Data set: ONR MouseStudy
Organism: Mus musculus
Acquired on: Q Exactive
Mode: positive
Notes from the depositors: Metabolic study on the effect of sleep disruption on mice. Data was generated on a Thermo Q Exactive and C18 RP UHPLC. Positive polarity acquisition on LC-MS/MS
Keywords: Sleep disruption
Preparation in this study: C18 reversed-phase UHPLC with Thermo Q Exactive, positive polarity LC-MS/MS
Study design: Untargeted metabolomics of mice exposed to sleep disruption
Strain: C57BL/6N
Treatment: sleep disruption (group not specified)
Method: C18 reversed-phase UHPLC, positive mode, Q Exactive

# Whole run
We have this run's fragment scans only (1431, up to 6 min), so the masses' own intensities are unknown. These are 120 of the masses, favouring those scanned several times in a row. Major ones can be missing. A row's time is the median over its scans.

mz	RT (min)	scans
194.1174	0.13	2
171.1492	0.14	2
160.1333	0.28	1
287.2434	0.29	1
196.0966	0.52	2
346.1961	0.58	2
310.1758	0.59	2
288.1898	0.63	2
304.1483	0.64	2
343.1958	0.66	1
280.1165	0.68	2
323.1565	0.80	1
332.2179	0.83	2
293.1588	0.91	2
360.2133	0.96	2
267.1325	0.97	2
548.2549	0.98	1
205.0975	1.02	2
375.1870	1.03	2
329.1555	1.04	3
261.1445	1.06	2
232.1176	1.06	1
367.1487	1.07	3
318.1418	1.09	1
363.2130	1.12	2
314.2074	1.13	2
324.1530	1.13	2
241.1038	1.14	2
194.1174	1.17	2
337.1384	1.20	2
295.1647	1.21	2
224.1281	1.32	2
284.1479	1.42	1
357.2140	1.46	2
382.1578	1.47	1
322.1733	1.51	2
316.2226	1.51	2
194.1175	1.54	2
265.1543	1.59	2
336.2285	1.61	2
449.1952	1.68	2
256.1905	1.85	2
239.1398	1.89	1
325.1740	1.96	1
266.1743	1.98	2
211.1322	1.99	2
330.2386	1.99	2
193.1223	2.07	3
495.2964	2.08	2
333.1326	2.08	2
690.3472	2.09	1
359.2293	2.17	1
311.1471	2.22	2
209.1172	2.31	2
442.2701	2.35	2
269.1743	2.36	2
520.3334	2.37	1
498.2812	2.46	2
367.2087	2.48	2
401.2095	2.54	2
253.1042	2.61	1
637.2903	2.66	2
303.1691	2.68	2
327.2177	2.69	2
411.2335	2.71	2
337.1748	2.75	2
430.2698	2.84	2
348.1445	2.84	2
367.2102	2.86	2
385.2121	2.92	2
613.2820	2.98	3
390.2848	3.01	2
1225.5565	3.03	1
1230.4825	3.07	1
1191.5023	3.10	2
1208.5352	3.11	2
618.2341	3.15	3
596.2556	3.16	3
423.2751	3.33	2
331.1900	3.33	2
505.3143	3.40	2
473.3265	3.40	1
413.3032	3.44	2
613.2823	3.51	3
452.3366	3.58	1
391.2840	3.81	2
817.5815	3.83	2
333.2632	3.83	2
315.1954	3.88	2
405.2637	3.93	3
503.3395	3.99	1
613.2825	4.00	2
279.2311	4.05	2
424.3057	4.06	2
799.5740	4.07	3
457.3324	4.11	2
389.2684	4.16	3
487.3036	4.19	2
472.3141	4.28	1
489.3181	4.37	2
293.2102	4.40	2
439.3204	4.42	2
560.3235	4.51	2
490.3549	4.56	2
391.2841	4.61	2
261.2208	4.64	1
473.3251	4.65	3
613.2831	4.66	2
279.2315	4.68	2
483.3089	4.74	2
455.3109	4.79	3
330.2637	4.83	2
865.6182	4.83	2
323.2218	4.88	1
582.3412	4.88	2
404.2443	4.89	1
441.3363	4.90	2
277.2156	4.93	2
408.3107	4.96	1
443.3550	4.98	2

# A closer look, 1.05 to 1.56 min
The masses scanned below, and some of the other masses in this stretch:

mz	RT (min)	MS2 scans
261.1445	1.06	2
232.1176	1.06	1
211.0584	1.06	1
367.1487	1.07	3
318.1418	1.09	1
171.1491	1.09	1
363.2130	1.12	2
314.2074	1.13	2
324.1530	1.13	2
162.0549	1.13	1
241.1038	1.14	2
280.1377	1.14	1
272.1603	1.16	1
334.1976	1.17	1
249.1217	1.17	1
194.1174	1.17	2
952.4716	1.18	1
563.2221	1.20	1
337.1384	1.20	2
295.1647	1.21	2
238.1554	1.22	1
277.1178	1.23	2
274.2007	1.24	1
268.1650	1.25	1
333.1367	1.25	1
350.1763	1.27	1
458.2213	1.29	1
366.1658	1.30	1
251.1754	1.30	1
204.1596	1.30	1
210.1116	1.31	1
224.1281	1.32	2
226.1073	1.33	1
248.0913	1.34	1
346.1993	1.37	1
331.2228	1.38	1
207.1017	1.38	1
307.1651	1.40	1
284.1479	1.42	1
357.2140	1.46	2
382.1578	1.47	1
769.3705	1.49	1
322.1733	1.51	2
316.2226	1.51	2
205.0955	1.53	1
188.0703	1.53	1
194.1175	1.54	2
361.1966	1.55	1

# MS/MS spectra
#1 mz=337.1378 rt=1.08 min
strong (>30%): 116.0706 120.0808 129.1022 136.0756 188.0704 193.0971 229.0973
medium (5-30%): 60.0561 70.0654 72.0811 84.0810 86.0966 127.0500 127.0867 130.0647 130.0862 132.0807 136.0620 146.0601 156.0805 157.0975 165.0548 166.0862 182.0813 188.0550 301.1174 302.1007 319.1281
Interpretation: C16H21N2O6+; most likely C16H20N2O6 as [M+H]+. No structure assigned. (p = 0.92). Class: Carboxylic acids and derivatives.
Fragment ions: 70.0654 = C4H8N+; 72.0811 = C4H10N+; 84.0810 = C5H10N+; 86.0966 = C5H12N+; 116.0706 = C5H10NO2+; 120.0808 = C8H10N+; 127.0500 = C5H7N2O2+; 127.0867 = C6H11N2O+; 129.1022 = C6H13N2O+; 130.0647 = C9H8N+; 130.0862 = C6H12NO2+; 132.0807 = C9H10N+; 136.0756 = C8H10NO+; 146.0601 = C9H8NO+; 156.0805 = C11H10N+; 157.0975 = C7H13N2O2+; 165.0548 = C9H9O3+; 166.0862 = C9H12NO2+; 182.0813 = C9H12NO3+; 188.0550 = C7H10NO5+; 188.0704 = C11H10NO2+; 193.0971 = C10H13N2O2+; 229.0973 = C13H13N2O2+; 301.1174 = C16H17N2O4+; 302.1007 = C16H16NO5+; 319.1281 = C16H19N2O5+

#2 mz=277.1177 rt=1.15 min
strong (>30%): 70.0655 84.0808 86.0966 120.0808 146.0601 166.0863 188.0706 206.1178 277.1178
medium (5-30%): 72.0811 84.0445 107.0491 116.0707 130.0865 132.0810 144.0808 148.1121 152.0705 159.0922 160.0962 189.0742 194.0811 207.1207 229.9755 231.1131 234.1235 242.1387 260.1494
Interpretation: The ion is C14H17N2O4+. (p = 0.98). Class: Carboxylic acids and derivatives.
Fragment ions: 70.0655 = C4H8N+; 72.0811 = C4H10N+; 84.0445 = C4H6NO+; 84.0808 = C5H10N+; 86.0966 = C5H12N+; 107.0491 = C7H7O+; 116.0707 = C5H10NO2+; 120.0808 = C8H10N+; 130.0865 = C6H12NO2+; 132.0810 = C9H10N+; 144.0808 = C10H10N+; 146.0601 = C9H8NO+; 148.1121 = C10H14N+; 152.0705 = C8H10NO2+; 159.0922 = C10H11N2+; 166.0863 = C9H12NO2+; 188.0706 = C11H10NO2+; 194.0811 = C10H12NO3+; 206.1178 = C12H16NO2+; 231.1131 = C13H15N2O2+; 277.1178 = precursor

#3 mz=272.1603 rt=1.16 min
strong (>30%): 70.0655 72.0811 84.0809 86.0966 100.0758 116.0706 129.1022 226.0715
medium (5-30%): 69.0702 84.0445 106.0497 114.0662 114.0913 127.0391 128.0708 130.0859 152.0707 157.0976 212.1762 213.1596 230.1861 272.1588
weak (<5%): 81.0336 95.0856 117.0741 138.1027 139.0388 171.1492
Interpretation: The ion is C12H22N3O4+. Another ion of the same compound would help confirm this. (p = 0.92).
Fragment ions: 69.0702 = C5H9+; 70.0655 = C4H8N+; 72.0811 = C4H10N+; 81.0336 = C5H5O+; 84.0445 = C4H6NO+; 84.0809 = C5H10N+; 86.0966 = C5H12N+; 95.0856 = C7H11+; 100.0758 = C5H10NO+; 106.0497 = C3H8NO3+; 114.0662 = C4H8N3O+; 114.0913 = C6H12NO+; 116.0706 = C5H10NO2+; 127.0391 = C6H7O3+; 128.0708 = C6H10NO2+; 129.1022 = C6H13N2O+; 130.0859 = C6H12NO2+; 138.1027 = C7H12N3+; 139.0388 = C7H7O3+; 152.0707 = C8H10NO2+; 157.0976 = C7H13N2O2+; 171.1492 = C9H19N2O+; 213.1596 = C11H21N2O2+; 272.1588 = precursor

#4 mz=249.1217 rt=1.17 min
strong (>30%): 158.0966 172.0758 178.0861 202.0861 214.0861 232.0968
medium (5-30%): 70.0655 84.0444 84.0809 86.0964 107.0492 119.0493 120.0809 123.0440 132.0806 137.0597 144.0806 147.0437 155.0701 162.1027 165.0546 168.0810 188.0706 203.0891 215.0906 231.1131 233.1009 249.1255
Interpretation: The ion is C13H17N2O3+. (p = 0.99).
Fragment ions: 70.0655 = C4H8N+; 84.0444 = C4H6NO+; 84.0809 = C5H10N+; 86.0964 = C5H12N+; 107.0492 = C7H7O+; 119.0493 = C8H7O+; 120.0809 = C8H10N+; 123.0440 = C7H7O2+; 132.0806 = C9H10N+; 137.0597 = C8H9O2+; 144.0806 = C10H10N+; 147.0437 = C9H7O2+; 155.0701 = C8H11O3+; 158.0966 = C11H12N+; 165.0546 = C9H9O3+; 168.0810 = C12H10N+; 172.0758 = C11H10NO+; 178.0861 = C10H12NO2+; 188.0706 = C11H10NO2+; 202.0861 = C12H12NO2+; 214.0861 = C13H12NO2+; 231.1131 = C13H15N2O2+; 232.0968 = C13H14NO3+; 249.1255 = precursor

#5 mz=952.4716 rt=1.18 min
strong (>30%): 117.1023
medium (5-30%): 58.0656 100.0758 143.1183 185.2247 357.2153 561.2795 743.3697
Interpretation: Small ions: 143.1183 C7H15N2O+, 117.1023 C5H13N2O+, 100.0758 C5H10NO+, 58.0656 C3H8N+. No confident formula. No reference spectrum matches.

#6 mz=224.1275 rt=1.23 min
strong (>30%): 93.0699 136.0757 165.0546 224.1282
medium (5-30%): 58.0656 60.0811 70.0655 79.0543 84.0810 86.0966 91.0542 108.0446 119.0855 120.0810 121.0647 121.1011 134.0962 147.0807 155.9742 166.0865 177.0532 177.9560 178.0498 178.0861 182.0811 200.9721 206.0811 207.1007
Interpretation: The ion is C12H18NO3+. (p = 1.00).
Fragment ions: 58.0656 = C3H8N+; 60.0811 = C3H10N+; 70.0655 = C4H8N+; 79.0543 = C6H7+; 84.0810 = C5H10N+; 86.0966 = C5H12N+; 91.0542 = C7H7+; 93.0699 = C7H9+; 108.0446 = C6H6NO+; 119.0855 = C9H11+; 120.0810 = C8H10N+; 121.0647 = C8H9O+; 134.0962 = C9H12N+; 136.0757 = C8H10NO+; 147.0807 = C10H11O+; 165.0546 = C9H9O3+; 166.0865 = C9H12NO2+; 178.0861 = C10H12NO2+; 182.0811 = C9H12NO3+; 207.1007 = C12H15O3+; 224.1282 = precursor

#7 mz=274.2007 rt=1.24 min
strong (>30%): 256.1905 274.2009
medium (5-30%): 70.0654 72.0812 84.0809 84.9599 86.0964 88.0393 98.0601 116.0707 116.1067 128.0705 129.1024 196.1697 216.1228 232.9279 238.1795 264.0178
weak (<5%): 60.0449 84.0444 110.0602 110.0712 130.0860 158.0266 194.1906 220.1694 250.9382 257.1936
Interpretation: C14H28NO4+; most likely C14H27NO4 as [M+H]+. No structure assigned. (p = 0.91).
Fragment ions: 60.0449 = C2H6NO+; 70.0654 = C4H8N+; 72.0812 = C4H10N+; 84.0444 = C4H6NO+; 84.0809 = C5H10N+; 86.0964 = C5H12N+; 88.0393 = C3H6NO2+; 98.0601 = C5H8NO+; 110.0602 = C6H8NO+; 116.0707 = C5H10NO2+; 116.1067 = C6H14NO+; 128.0705 = C6H10NO2+; 130.0860 = C6H12NO2+; 194.1906 = C13H24N+; 196.1697 = C12H22NO+; 216.1228 = C10H18NO4+; 220.1694 = C14H22NO+; 238.1795 = C14H24NO2+; 256.1905 = C14H26NO3+; 274.2009 = precursor

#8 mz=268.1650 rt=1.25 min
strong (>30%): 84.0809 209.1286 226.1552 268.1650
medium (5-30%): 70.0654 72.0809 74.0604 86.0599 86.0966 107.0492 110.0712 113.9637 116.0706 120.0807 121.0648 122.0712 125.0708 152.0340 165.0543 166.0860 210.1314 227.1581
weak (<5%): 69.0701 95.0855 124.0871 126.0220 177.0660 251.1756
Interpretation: Best ion formula, uncertain: C13H22N3O3+. (p = 0.74).
Fragment ions: 69.0701 = C5H9+; 70.0654 = C4H8N+; 72.0809 = C4H10N+; 74.0604 = C3H8NO+; 84.0809 = C5H10N+; 86.0599 = C4H8NO+; 86.0966 = C5H12N+; 95.0855 = C7H11+; 107.0492 = C7H7O+; 110.0712 = C5H8N3+; 116.0706 = C5H10NO2+; 120.0807 = C8H10N+; 121.0648 = C8H9O+; 122.0712 = C6H8N3+; 124.0871 = C6H10N3+; 125.0708 = C6H9N2O+; 152.0340 = C7H6NO3+; 165.0543 = C9H9O3+; 166.0860 = C9H12NO2+; 209.1286 = C11H17N2O2+; 226.1552 = C11H20N3O2+; 268.1650 = precursor

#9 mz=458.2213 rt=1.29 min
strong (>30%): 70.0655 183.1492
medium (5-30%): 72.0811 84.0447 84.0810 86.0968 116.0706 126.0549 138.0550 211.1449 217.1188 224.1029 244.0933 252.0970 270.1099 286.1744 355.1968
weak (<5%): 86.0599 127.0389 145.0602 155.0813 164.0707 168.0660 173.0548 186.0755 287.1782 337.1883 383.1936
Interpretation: C19H32N5O8+; most likely C19H31N5O8 as [M+H]+. No structure assigned. (p = 0.96). Class: Polypeptides.
Fragment ions: 70.0655 = C4H8N+; 72.0811 = C4H10N+; 84.0447 = C4H6NO+; 84.0810 = C5H10N+; 86.0968 = C5H12N+; 116.0706 = C5H10NO2+; 126.0549 = C6H8NO2+; 138.0550 = C7H8NO2+; 183.1492 = C10H19N2O+; 211.1449 = C11H19N2O2+; 217.1188 = C9H17N2O4+; 224.1029 = C10H14N3O3+; 244.0933 = C9H14N3O5+; 252.0970 = C11H14N3O4+; 355.1968 = C16H27N4O5+

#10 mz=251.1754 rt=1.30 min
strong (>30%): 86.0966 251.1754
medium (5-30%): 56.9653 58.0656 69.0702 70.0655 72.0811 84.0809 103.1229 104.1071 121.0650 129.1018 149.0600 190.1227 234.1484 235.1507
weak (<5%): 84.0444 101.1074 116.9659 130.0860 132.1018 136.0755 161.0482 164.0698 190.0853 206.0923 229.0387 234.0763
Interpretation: C14H23N2O2+; most likely C14H22N2O2 as [M+H]+. No structure assigned. (p = 0.72).
Candidates for C14H22N2O2 [M+H]+, with the chance of each: NCCCCCNC(=O)CCc1ccccc1O (in silico): 0.06; NCCCCCNC(=O)CCc1ccc(O)cc1 (in silico): 0.05; none of these: 0.89
Fragment ions: 58.0656 = C3H8N+; 69.0702 = C5H9+; 70.0655 = C4H8N+; 72.0811 = C4H10N+; 84.0809 = C5H10N+; 86.0966 = C5H12N+; 103.1229 = C5H15N2+; 104.1071 = C5H14NO+; 121.0650 = C8H9O+; 129.1018 = C6H13N2O+; 149.0600 = C9H9O2+; 190.1227 = C12H16NO+; 234.1484 = C14H20NO2+; 251.1754 = precursor

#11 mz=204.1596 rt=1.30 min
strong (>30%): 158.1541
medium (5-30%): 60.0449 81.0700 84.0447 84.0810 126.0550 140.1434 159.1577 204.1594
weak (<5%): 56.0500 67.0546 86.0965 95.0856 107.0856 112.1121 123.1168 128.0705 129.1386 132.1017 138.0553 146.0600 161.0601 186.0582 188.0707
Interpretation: C10H22NO3+; most likely C10H21NO3 as [M+H]+. No structure assigned. (p = 0.90). Class: Carboxylic acids and derivatives.
Candidates for C10H21NO3 [M+H]+, with the chance of each: NC(CCCCCCCCO)C(=O)O (in silico): 0.16; 2-amino-3-hydroxydecanoic acid, CCCCCCCC(O)C(N)C(=O)O: 0.05; none of these: 0.79
Fragment ions: 60.0449 = C2H6NO+; 67.0546 = C5H7+; 81.0700 = C6H9+; 84.0447 = C4H6NO+; 84.0810 = C5H10N+; 86.0965 = C5H12N+; 140.1434 = C9H18N+; 158.1541 = C9H20NO+; 204.1594 = precursor

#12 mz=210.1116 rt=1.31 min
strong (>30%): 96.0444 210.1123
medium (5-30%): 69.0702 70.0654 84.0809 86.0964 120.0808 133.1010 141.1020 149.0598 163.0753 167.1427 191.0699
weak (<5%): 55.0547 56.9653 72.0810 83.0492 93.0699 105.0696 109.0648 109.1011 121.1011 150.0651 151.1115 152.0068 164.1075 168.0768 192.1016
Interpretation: The ion is C11H16NO3+. (p = 0.99).
Fragment ions: 55.0547 = C4H7+; 69.0702 = C5H9+; 70.0654 = C4H8N+; 72.0810 = C4H10N+; 83.0492 = C5H7O+; 84.0809 = C5H10N+; 86.0964 = C5H12N+; 93.0699 = C7H9+; 96.0444 = C5H6NO+; 105.0696 = C8H9+; 109.0648 = C7H9O+; 109.1011 = C8H13+; 120.0808 = C8H10N+; 149.0598 = C9H9O2+; 151.1115 = C10H15O+; 163.0753 = C10H11O2+; 164.1075 = C10H14NO+; 192.1016 = C11H14NO2+; 210.1123 = precursor

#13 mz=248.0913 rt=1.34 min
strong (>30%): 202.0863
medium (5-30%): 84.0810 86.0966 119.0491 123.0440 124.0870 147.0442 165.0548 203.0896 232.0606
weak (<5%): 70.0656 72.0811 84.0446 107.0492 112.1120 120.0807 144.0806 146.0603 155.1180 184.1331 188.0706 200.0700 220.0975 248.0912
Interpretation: C13H14NO4+; most likely C13H13NO4 as [M+H]+. No structure assigned. (p = 0.85).
Candidates for C13H13NO4 [M+H]+, with the chance of each: 2-(but-2-ynoylamino)-3-(4-hydroxyphenyl)propanoic acid, CC#CC(=O)NC(Cc1ccc(O)cc1)C(=O)O: 0.40; none of these: 0.60
Fragment ions: 84.0810 = C5H10N+; 119.0491 = C8H7O+; 123.0440 = C7H7O2+; 146.0603 = C9H8NO+; 147.0442 = C9H7O2+; 165.0548 = C9H9O3+; 200.0700 = C12H10NO2+; 202.0863 = C12H12NO2+; 232.0606 = C12H10NO4+; 248.0912 = precursor

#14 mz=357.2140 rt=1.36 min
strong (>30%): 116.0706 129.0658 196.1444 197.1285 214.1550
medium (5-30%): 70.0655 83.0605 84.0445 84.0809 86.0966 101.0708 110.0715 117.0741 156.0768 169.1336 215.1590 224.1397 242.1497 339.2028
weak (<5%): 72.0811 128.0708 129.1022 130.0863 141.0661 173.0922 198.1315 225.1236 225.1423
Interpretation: C16H29N4O5+; most likely C16H28N4O5 as [M+H]+. No structure assigned. (p = 0.97). Class: Carboxylic acids and derivatives.
Candidates for C16H28N4O5 [M+H]+, with the chance of each: Gln-Leu-Pro, CC(C)CC(NC(=O)C(N)CCC(N)=O)C(=O)N1CCCC1C(=O)O: 0.46; Gln-Ile-Pro, CCC(C)C(NC(=O)C(N)CCC(N)=O)C(=O)N1CCCC1C(=O)O: 0.12; none of these: 0.42
Fragment ions: 70.0655 = C4H8N+; 72.0811 = C4H10N+; 83.0605 = C4H7N2+; 84.0445 = C4H6NO+; 84.0809 = C5H10N+; 86.0966 = C5H12N+; 101.0708 = C4H9N2O+; 110.0715 = C5H8N3+; 116.0706 = C5H10NO2+; 129.0658 = C5H9N2O2+; 129.1022 = C6H13N2O+; 130.0863 = C6H12NO2+; 156.0768 = C6H10N3O2+; 169.1336 = C9H17N2O+; 173.0922 = C7H13N2O3+; 196.1444 = C10H18N3O+; 197.1285 = C10H17N2O2+; 214.1550 = C10H20N3O2+; 224.1397 = C11H18N3O2+; 225.1236 = C11H17N2O3+; 242.1497 = C11H20N3O3+; 339.2028 = C16H27N4O4+

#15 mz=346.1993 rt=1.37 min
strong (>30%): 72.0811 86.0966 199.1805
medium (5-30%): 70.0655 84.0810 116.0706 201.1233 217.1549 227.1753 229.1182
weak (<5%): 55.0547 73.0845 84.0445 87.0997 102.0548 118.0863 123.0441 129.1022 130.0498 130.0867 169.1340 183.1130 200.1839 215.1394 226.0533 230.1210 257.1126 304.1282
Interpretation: C15H28N3O6+; most likely C15H27N3O6 as [M+H]+. No structure assigned. (p = 0.96).
Fragment ions: 70.0655 = C4H8N+; 72.0811 = C4H10N+; 84.0810 = C5H10N+; 86.0966 = C5H12N+; 116.0706 = C5H10NO2+; 118.0863 = C5H12NO2+; 199.1805 = C11H23N2O+; 201.1233 = C9H17N2O3+; 217.1549 = C10H21N2O3+; 227.1753 = C12H23N2O2+; 229.1182 = C10H17N2O4+

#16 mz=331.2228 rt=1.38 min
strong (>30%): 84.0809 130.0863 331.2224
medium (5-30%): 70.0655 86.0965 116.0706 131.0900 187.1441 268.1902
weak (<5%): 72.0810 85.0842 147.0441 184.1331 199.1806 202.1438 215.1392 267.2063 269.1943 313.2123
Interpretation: Level 3: related to the [M+H]+ ion of Lys-C8:0, CCCCCCCC(=O)NC(CCCCN)C(=O)O, with +C2H2O2 (+58.0055 Da). Ion C16H31N2O5+, neutral C16H30N2O5. The link is tentative.
Fragment ions: 70.0655 = C4H8N+; 72.0810 = C4H10N+; 84.0809 = C5H10N+; 86.0965 = C5H12N+; 116.0706 = C5H10NO2+; 130.0863 = C6H12NO2+; 184.1331 = C10H18NO2+; 202.1438 = C10H20NO3+; 268.1902 = C15H26NO3+; 313.2123 = C16H29N2O4+; 331.2224 = precursor

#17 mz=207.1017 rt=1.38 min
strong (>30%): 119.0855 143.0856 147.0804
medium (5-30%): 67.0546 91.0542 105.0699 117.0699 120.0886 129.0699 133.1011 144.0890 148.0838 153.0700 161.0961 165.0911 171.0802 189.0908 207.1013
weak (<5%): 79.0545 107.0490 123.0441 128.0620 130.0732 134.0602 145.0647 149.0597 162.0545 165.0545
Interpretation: The ion is C12H15O3+. (p = 1.00).
Fragment ions: 67.0546 = C5H7+; 91.0542 = C7H7+; 105.0699 = C8H9+; 117.0699 = C9H9+; 119.0855 = C9H11+; 129.0699 = C10H9+; 143.0856 = C11H11+; 145.0647 = C10H9O+; 147.0804 = C10H11O+; 149.0597 = C9H9O2+; 153.0700 = C12H9+; 161.0961 = C11H13O+; 165.0911 = C10H13O2+; 171.0802 = C12H11O+; 189.0908 = C12H13O2+; 207.1013 = precursor

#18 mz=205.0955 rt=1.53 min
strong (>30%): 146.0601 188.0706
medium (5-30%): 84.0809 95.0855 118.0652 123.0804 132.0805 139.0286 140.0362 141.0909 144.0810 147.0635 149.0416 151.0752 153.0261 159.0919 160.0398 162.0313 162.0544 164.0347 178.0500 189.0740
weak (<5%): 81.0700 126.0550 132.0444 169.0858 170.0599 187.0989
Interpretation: [M+H]+ of C11H12N2O2; a weak lead is Tryptophan, NC(Cc1c[nH]c2ccccc12)C(=O)O or something close to it. (p = 0.58).
Candidates for C11H12N2O2 [M+H]+, with the chance of each: Tryptophan, NC(Cc1c[nH]c2ccccc12)C(=O)O: 0.50; 2-(1H-indol-3-ylmethylamino)acetic acid, O=C(O)CNCc1c[nH]c2ccccc12: 0.10; none of these: 0.40
Fragment ions: 84.0809 = C5H10N+; 95.0855 = C7H11+; 118.0652 = C8H8N+; 123.0804 = C8H11O+; 126.0550 = C6H8NO2+; 132.0805 = C9H10N+; 144.0810 = C10H10N+; 146.0601 = C9H8NO+; 151.0752 = C9H11O2+; 159.0919 = C10H11N2+; 160.0398 = C9H6NO2+; 162.0544 = C9H8NO2+; 170.0599 = C11H8NO+; 188.0706 = C11H10NO2+

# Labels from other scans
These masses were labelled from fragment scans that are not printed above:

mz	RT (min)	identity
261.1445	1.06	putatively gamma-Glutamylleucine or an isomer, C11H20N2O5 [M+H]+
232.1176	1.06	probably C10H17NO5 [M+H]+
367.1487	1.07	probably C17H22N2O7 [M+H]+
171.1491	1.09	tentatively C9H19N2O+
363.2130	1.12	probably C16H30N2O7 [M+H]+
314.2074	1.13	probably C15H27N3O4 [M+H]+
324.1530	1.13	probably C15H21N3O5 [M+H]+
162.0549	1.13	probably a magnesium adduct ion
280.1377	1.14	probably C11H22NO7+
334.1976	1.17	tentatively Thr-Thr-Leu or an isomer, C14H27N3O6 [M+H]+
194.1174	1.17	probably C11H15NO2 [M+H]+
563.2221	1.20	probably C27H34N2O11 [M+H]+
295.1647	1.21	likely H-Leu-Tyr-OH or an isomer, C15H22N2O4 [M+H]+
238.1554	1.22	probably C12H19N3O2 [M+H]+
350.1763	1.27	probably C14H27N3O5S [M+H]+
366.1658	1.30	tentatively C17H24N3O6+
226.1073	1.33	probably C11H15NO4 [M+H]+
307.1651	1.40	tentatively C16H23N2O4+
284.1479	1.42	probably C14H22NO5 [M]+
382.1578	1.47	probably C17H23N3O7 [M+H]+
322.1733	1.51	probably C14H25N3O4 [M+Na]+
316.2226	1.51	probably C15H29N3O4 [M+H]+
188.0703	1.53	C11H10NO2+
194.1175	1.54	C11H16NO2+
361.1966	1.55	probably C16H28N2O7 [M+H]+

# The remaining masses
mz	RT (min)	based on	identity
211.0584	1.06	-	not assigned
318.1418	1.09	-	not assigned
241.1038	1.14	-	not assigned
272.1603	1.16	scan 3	probably C12H22N3O4+
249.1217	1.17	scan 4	C13H17N2O3+
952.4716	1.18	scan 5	not assigned
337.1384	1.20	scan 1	probably C16H20N2O6 [M+H]+
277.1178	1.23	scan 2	C14H17N2O4+
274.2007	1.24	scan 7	probably C14H27NO4 [M+H]+
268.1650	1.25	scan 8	tentatively C13H22N3O3+
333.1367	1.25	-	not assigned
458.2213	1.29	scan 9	probably C19H31N5O8 [M+H]+
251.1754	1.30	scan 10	probably C14H22N2O2 [M+H]+
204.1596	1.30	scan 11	probably C10H21NO3 [M+H]+
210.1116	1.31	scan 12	C11H16NO3+
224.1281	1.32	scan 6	C12H18NO3+
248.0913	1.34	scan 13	probably C13H13NO4 [M+H]+
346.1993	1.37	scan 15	probably C15H27N3O6 [M+H]+
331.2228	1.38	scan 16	probably C16H30N2O5 [M+H]+
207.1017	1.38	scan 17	C12H15O3+
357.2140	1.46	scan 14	probably C16H28N4O5 [M+H]+
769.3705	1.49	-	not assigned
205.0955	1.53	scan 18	tentatively Tryptophan or an isomer, C11H12N2O2 [M+H]+